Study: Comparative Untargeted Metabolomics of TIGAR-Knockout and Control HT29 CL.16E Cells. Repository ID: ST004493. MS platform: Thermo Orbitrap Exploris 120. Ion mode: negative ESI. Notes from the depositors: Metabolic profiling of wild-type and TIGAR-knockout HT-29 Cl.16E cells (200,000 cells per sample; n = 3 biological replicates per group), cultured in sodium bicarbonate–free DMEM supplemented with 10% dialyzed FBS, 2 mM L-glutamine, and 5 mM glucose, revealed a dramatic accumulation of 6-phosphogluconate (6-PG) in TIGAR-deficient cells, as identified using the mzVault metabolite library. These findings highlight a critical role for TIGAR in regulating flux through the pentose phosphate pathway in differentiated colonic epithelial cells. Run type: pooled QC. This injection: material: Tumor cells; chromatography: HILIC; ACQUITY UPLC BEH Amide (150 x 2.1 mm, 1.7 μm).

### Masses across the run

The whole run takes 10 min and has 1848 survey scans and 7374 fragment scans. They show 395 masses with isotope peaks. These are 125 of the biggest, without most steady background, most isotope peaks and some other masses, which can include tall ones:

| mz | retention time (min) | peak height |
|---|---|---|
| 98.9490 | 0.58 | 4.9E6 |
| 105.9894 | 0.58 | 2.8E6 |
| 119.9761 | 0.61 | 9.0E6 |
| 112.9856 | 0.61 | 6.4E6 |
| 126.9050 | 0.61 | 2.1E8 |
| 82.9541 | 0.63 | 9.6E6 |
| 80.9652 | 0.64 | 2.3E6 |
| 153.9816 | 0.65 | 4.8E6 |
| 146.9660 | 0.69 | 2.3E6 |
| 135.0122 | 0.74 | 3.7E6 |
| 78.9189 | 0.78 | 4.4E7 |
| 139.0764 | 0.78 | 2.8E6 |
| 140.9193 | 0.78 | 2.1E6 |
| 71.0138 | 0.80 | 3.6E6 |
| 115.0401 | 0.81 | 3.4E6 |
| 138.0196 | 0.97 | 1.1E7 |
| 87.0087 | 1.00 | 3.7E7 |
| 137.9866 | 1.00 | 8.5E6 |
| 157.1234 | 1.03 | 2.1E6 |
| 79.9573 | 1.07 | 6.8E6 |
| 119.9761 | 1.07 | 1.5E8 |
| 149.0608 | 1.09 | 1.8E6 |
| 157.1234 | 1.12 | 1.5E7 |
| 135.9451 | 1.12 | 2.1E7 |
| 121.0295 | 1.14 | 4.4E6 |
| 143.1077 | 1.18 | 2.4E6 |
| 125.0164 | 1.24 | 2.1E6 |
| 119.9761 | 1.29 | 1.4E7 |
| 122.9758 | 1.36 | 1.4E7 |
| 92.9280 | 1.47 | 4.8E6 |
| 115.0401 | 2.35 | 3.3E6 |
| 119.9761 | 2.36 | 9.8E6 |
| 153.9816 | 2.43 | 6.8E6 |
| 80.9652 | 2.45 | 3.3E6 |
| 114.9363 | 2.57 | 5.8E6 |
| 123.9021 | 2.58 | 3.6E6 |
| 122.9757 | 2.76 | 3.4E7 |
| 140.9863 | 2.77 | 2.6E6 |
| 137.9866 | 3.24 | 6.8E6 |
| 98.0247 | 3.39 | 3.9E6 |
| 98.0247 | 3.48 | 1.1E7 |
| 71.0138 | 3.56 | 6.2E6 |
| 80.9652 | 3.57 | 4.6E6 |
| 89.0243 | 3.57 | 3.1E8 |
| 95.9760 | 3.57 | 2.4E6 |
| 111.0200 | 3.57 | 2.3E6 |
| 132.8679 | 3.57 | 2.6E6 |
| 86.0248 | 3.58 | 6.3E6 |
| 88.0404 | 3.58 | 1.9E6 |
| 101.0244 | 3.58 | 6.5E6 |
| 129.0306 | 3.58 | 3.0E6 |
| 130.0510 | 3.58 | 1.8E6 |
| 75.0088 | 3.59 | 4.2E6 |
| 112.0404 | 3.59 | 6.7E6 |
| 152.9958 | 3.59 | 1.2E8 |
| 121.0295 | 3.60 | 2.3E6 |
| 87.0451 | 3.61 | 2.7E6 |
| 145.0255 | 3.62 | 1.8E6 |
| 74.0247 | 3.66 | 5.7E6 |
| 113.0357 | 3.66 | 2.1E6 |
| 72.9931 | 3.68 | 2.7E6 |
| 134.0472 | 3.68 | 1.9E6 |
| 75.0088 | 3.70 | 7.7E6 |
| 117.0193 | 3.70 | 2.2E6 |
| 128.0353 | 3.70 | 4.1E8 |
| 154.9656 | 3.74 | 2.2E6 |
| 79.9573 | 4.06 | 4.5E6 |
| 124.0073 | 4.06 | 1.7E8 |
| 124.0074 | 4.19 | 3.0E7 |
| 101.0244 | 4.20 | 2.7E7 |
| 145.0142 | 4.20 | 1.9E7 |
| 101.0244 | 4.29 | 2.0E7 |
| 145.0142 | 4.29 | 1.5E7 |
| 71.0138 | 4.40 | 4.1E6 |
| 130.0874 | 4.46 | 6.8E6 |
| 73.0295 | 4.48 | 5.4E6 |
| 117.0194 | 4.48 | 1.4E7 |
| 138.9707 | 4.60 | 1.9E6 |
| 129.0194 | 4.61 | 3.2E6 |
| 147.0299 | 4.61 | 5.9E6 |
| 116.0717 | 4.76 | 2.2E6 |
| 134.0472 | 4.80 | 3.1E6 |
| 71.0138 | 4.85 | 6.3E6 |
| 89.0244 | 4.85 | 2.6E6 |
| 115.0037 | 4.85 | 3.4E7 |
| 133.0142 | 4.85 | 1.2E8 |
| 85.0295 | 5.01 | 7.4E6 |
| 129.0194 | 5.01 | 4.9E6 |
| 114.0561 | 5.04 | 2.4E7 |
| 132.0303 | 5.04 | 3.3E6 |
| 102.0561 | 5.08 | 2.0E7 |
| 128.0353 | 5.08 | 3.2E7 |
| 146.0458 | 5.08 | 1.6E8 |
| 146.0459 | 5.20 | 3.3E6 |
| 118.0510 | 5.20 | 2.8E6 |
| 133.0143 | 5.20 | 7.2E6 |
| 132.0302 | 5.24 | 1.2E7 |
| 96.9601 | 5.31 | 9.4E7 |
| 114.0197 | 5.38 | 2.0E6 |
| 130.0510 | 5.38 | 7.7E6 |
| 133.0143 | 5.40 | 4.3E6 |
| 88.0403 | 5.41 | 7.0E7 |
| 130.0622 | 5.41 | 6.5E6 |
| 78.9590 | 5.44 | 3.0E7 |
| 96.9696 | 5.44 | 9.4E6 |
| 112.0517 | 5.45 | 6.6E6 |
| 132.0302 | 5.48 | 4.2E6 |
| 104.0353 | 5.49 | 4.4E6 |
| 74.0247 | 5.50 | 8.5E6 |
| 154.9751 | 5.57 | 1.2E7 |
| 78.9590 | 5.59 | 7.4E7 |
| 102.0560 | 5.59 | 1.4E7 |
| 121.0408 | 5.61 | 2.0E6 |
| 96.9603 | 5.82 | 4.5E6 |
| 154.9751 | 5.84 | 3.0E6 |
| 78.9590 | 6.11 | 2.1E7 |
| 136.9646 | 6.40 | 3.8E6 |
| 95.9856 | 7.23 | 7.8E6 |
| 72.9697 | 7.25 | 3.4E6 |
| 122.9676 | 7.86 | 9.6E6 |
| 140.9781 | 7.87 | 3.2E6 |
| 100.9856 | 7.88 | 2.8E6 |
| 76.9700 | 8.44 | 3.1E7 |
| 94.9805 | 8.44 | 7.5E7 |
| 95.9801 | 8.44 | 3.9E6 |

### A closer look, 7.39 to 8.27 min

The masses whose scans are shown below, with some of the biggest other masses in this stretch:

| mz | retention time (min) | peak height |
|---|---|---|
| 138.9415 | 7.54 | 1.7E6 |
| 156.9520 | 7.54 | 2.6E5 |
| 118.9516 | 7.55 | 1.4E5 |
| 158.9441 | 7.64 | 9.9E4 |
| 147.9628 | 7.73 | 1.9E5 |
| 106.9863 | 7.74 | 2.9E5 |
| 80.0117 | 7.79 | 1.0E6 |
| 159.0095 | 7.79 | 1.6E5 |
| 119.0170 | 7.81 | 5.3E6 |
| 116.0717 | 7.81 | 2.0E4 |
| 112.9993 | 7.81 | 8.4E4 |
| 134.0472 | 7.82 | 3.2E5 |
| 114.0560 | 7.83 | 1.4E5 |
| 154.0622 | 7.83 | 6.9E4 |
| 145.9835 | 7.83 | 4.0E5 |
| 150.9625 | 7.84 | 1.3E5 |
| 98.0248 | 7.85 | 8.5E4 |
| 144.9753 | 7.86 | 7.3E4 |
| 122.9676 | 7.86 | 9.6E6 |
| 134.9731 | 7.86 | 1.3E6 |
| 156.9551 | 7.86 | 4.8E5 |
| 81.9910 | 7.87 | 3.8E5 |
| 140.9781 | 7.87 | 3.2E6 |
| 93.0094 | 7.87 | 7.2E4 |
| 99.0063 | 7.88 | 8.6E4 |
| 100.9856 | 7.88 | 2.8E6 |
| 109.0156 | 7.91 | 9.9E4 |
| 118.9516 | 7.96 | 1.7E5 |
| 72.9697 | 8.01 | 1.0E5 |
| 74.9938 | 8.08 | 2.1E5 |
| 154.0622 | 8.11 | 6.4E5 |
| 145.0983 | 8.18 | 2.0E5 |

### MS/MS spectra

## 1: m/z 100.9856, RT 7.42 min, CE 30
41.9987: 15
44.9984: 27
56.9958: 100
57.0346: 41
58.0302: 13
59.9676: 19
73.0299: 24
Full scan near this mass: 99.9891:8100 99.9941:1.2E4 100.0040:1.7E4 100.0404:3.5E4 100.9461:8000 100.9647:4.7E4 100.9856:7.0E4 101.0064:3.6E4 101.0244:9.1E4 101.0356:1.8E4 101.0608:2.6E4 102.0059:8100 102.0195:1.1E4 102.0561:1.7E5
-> Precursor loses CO2 to 56.9958. The spectrum may be mixed.

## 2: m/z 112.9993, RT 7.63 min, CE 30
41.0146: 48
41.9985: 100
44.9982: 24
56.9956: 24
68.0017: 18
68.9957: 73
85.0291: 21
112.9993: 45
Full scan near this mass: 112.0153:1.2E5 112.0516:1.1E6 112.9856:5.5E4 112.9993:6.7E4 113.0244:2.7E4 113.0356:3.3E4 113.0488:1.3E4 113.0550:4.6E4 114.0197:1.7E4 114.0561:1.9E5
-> Ion C3HN2O3-, likely [M-H]- of C3H2N2O3; structure open.
Structure candidates for C3H2N2O3 [M-H]-, most likely first: Parabanic acid, O=C1NC(=O)C(=O)N1 20%; 5-imino-1,3-oxazolidine-2,4-dione, N=C1OC(=O)NC1=O 5%; not listed 75%
Peaks: 41.9985 CNO-; 44.9982 CHO2-; 68.0017 C2N2O-•; 112.9993 precursor

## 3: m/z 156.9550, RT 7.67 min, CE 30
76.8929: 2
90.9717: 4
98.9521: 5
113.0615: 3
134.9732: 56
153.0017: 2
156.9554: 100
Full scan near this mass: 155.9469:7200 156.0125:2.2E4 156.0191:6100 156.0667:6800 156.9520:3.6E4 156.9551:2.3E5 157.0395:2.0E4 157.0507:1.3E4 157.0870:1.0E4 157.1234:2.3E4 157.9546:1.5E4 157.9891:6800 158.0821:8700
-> Reads as inorganic or metal-containing ion.

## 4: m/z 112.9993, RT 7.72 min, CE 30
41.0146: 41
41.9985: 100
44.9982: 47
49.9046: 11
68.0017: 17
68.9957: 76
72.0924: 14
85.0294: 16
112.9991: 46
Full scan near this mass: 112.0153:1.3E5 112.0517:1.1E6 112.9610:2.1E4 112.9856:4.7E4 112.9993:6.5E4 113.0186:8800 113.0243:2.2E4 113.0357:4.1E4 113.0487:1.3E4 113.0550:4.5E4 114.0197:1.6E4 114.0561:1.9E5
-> Ion C3HN2O3-, likely [M-H]- of C3H2N2O3; structure open.
Structure candidates for C3H2N2O3 [M-H]-, most likely first: Parabanic acid, O=C1NC(=O)C(=O)N1 20%; 5-imino-1,3-oxazolidine-2,4-dione, N=C1OC(=O)NC1=O 5%; not listed 75%
Peaks: 41.9985 CNO-; 44.9982 CHO2-; 68.0017 C2N2O-•; 112.9991 precursor

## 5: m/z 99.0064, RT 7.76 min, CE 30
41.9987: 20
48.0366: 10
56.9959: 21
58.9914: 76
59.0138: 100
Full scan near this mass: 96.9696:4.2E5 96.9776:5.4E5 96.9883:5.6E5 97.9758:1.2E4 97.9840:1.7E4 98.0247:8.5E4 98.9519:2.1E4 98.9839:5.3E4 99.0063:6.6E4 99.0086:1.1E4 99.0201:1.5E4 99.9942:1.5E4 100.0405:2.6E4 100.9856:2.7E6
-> By mass alone: 59.0138 C2H3O2-. The spectrum may be mixed.

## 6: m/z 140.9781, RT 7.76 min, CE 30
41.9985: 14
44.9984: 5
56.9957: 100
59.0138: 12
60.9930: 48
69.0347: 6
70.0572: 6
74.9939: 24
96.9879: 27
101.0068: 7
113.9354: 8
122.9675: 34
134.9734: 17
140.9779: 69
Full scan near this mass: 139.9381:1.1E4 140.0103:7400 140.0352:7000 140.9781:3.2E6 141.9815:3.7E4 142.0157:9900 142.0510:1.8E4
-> Precursor loses H2O to 122.9675, CO2 to 96.9879.

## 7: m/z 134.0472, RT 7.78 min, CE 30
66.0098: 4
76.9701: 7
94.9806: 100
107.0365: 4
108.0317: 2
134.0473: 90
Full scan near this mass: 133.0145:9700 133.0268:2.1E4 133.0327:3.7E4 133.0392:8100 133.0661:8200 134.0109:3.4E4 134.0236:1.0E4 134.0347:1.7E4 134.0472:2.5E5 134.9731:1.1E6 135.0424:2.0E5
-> Ion formula C5H4N5-; adduct and structure open. Much of the strong signal is not assigned to this ion.

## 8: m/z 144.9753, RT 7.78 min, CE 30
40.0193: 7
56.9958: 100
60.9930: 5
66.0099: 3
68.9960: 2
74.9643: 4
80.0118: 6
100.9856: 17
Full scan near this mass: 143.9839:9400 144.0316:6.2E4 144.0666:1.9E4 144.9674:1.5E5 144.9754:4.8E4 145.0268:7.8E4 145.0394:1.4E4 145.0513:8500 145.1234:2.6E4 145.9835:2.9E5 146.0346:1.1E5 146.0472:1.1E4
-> Not annotated. The spectrum may be mixed.

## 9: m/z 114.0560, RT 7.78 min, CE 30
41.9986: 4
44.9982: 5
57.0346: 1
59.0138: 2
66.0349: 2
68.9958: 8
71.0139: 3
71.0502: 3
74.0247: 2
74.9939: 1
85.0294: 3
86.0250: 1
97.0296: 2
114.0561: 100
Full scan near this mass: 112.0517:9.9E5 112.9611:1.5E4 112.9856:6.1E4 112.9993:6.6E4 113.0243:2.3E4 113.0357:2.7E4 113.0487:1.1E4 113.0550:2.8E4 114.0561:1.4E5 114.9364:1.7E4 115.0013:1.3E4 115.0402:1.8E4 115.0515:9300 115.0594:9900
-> Ion formula C5H8NO2-; adduct and structure open.
Peaks: 41.9986 CNO-; 44.9982 CHO2-; 57.0346 C3H5O-; 59.0138 C2H3O2-; 66.0349 C4H4N-; 71.0139 C3H3O2-; 71.0502 C4H7O-; 74.0247 C2H4NO2-; 85.0294 C4H5O2-; 86.0250 C3H4NO2-; 97.0296 C5H5O2-; 114.0561 precursor

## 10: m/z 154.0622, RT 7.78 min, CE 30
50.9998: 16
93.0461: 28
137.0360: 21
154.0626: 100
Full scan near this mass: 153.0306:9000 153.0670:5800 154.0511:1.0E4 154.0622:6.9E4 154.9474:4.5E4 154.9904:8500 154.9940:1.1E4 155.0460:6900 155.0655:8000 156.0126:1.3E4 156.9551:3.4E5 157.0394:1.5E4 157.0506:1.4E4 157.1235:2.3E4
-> Ion formula C6H8N3O2-; adduct and structure open. Class: Carboxylic acids and derivatives.
Peaks: 93.0461 C5H5N2-; 137.0360 C6H5N2O2-; 154.0626 precursor

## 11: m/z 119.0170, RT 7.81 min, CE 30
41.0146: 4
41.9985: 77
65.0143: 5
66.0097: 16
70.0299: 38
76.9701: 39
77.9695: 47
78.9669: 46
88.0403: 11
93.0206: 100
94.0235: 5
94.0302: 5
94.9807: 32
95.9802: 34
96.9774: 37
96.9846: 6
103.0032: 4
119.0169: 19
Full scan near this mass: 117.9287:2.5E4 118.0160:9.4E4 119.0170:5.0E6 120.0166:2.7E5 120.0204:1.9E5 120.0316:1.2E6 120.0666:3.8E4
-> Precursor loses C3H6 to 76.9701.

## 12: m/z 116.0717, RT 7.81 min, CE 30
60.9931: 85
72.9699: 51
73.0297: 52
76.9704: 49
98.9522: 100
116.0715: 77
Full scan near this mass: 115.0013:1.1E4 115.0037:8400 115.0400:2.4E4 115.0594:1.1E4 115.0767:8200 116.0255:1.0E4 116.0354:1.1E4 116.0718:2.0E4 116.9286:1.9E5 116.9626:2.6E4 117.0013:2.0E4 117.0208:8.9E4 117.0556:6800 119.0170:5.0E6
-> Ion formula probably C5H10NO2-. Much of the strong signal is not assigned to this ion. The spectrum may be mixed.

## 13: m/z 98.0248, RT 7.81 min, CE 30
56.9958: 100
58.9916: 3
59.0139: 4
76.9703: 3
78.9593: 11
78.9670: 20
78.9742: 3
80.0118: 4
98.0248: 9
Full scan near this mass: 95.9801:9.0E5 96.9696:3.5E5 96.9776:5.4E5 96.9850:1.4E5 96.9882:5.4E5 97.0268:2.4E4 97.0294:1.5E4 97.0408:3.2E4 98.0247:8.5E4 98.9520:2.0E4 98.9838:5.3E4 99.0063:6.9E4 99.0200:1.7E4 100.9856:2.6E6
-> Ion C4H4NO2-, likely [M-H]- of C4H5NO2; structure open. Much of the strong signal is not assigned to this ion.

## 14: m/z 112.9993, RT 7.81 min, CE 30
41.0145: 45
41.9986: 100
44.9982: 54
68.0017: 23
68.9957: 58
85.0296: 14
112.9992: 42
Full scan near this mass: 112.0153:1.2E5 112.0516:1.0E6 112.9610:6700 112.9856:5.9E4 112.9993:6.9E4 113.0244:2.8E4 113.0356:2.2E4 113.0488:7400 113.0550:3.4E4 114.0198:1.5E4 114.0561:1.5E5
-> Ion C3HN2O3-, likely [M-H]- of C3H2N2O3; structure open.
Structure candidates for C3H2N2O3 [M-H]-, most likely first: Parabanic acid, O=C1NC(=O)C(=O)N1 20%; 5-imino-1,3-oxazolidine-2,4-dione, N=C1OC(=O)NC1=O 5%; not listed 75%
Peaks: 41.9986 CNO-; 44.9982 CHO2-; 68.0017 C2N2O-•; 112.9992 precursor

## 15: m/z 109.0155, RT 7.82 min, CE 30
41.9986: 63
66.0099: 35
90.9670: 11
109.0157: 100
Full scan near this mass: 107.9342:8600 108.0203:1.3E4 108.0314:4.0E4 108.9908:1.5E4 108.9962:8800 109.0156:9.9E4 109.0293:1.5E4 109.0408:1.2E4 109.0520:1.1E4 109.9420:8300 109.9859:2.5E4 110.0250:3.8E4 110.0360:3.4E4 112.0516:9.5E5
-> Ion formula C3HN4O-; adduct and structure open.
Peaks: 41.9986 CNO-; 109.0157 precursor

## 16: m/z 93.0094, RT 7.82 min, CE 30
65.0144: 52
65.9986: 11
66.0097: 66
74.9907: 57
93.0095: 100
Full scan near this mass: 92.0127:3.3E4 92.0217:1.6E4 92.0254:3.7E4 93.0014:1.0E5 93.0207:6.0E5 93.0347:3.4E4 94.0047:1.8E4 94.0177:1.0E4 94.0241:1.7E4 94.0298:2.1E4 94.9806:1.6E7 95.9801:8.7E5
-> Ion C4HN2O-, likely [M-H]- of C4H2N2O; structure open. The spectrum may be mixed.

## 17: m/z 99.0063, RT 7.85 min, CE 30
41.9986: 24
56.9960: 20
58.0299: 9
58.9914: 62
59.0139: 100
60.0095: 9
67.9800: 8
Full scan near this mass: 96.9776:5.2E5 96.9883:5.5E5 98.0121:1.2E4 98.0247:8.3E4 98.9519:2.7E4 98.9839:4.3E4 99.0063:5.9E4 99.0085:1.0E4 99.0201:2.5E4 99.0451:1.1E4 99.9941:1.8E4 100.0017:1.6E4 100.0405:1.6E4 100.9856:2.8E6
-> By mass alone: 59.0139 C2H3O2-. The spectrum may be mixed.

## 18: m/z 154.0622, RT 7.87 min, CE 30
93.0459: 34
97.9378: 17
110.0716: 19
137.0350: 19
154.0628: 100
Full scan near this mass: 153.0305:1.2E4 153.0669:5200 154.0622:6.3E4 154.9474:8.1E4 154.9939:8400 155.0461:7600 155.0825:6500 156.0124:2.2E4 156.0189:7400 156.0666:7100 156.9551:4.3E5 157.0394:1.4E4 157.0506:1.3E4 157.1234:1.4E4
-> Ion formula C6H8N3O2-; adduct and structure open. Class: Carboxylic acids and derivatives.
Peaks: 93.0459 C5H5N2-; 110.0716 C5H8N3-; 137.0350 C6H5N2O2-; 154.0628 precursor

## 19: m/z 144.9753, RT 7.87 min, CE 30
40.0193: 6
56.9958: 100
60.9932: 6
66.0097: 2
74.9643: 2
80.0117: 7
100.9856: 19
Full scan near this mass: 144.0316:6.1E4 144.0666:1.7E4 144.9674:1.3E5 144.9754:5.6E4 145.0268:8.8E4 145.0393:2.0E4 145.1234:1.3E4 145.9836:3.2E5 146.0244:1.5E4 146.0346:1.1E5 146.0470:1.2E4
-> Unassigned. The spectrum may be mixed.

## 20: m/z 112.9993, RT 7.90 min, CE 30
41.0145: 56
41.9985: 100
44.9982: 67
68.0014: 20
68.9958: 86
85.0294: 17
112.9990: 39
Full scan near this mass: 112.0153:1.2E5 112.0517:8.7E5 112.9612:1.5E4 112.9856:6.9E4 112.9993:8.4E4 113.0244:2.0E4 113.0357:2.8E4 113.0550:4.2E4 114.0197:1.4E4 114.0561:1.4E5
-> Ion C3HN2O3-, likely [M-H]- of C3H2N2O3; structure open.
Structure candidates for C3H2N2O3 [M-H]-, most likely first: Parabanic acid, O=C1NC(=O)C(=O)N1 20%; 5-imino-1,3-oxazolidine-2,4-dione, N=C1OC(=O)NC1=O 5%; not listed 75%
Peaks: 41.9985 CNO-; 44.9982 CHO2-; 68.0014 C2N2O-•; 112.9990 precursor

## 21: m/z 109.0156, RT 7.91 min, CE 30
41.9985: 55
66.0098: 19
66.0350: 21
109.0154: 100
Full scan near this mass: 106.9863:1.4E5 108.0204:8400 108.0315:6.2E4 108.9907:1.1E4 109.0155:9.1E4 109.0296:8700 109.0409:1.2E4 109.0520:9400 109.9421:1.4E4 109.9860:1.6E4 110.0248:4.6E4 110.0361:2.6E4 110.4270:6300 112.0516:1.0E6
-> Ion formula C3HN4O-; adduct and structure open.
Peaks: 41.9985 CNO-; 109.0154 precursor

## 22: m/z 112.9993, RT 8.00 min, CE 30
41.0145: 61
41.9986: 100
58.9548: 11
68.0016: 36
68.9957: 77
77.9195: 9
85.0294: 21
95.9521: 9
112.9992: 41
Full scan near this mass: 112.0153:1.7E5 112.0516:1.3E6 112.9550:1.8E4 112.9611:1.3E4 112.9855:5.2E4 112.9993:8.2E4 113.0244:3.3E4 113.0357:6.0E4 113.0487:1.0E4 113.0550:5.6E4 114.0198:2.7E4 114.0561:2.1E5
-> Ion C3HN2O3-, likely [M-H]- of C3H2N2O3; structure open.
Structure candidates for C3H2N2O3 [M-H]-, most likely first: Parabanic acid, O=C1NC(=O)C(=O)N1 20%; 5-imino-1,3-oxazolidine-2,4-dione, N=C1OC(=O)NC1=O 5%; not listed 75%
Peaks: 41.9986 CNO-; 68.0016 C2N2O-•; 112.9992 precursor

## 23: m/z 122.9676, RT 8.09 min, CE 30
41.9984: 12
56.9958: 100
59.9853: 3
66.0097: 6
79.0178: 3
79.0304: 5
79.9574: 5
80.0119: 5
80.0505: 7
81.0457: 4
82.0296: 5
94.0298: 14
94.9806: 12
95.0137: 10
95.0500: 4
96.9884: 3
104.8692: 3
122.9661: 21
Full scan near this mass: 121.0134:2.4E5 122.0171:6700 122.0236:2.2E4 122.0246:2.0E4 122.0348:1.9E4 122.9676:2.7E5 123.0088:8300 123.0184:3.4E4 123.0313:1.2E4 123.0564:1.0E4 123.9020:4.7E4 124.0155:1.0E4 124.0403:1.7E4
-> Not annotated.

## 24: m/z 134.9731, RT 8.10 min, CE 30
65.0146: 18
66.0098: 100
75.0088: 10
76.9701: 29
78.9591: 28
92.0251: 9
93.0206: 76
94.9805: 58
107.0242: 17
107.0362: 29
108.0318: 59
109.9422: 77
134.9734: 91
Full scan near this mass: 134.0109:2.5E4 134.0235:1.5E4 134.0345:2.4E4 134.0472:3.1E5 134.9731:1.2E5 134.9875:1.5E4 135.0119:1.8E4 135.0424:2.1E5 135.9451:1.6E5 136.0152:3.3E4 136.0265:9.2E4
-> Unknown. The spectrum may be mixed.

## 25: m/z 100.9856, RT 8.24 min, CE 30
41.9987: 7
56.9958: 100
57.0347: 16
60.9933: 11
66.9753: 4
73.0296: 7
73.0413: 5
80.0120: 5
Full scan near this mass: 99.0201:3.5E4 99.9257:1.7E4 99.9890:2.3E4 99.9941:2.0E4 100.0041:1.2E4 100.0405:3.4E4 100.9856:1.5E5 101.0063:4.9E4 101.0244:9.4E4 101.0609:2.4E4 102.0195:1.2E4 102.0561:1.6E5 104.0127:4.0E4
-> Precursor loses CO2 to 56.9958. The spectrum may be mixed.

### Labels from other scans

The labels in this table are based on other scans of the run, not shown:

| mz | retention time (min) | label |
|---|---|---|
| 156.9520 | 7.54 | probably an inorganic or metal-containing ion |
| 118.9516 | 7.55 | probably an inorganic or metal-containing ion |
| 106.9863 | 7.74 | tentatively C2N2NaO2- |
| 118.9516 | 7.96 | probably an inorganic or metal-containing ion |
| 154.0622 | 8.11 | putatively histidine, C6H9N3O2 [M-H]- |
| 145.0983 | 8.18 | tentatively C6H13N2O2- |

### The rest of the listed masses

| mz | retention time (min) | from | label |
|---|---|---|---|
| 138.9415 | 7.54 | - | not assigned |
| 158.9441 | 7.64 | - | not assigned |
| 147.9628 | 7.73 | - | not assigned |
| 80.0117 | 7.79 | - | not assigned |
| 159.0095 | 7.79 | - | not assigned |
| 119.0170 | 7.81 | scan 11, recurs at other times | not assigned (perhaps background, or a peak's tail) |
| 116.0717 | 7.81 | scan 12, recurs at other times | tentatively C5H10NO2- (the spectrum may be mixed) (perhaps background, or a peak's tail) |
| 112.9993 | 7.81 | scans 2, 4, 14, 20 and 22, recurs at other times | probably C3H2N2O3 [M-H]- (perhaps background, or a peak's tail) |
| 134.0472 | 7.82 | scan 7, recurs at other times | probably C5H4N5- (the spectrum may be mixed) (perhaps background, or a peak's tail) |
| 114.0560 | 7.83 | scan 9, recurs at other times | C5H8NO2- (perhaps background, or a peak's tail) |
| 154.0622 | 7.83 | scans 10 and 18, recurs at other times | C6H8N3O2- (perhaps background, or a peak's tail) |
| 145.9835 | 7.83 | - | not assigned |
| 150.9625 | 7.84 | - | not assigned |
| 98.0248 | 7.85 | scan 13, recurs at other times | probably C4H5NO2 [M-H]- (the spectrum may be mixed) (perhaps background, or a peak's tail) |
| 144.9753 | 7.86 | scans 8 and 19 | not assigned |
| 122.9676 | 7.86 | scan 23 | not assigned |
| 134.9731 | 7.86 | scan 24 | not assigned |
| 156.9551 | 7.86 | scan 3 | probably an inorganic or metal-containing ion |
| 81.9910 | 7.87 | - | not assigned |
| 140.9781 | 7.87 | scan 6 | not assigned |
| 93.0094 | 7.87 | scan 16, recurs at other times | probably C4H2N2O [M-H]- (the spectrum may be mixed) (perhaps background, or a peak's tail) |
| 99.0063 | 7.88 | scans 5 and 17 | not assigned |
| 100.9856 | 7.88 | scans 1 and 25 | not assigned |
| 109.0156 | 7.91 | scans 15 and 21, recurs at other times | C3HN4O- (perhaps background, or a peak's tail) |
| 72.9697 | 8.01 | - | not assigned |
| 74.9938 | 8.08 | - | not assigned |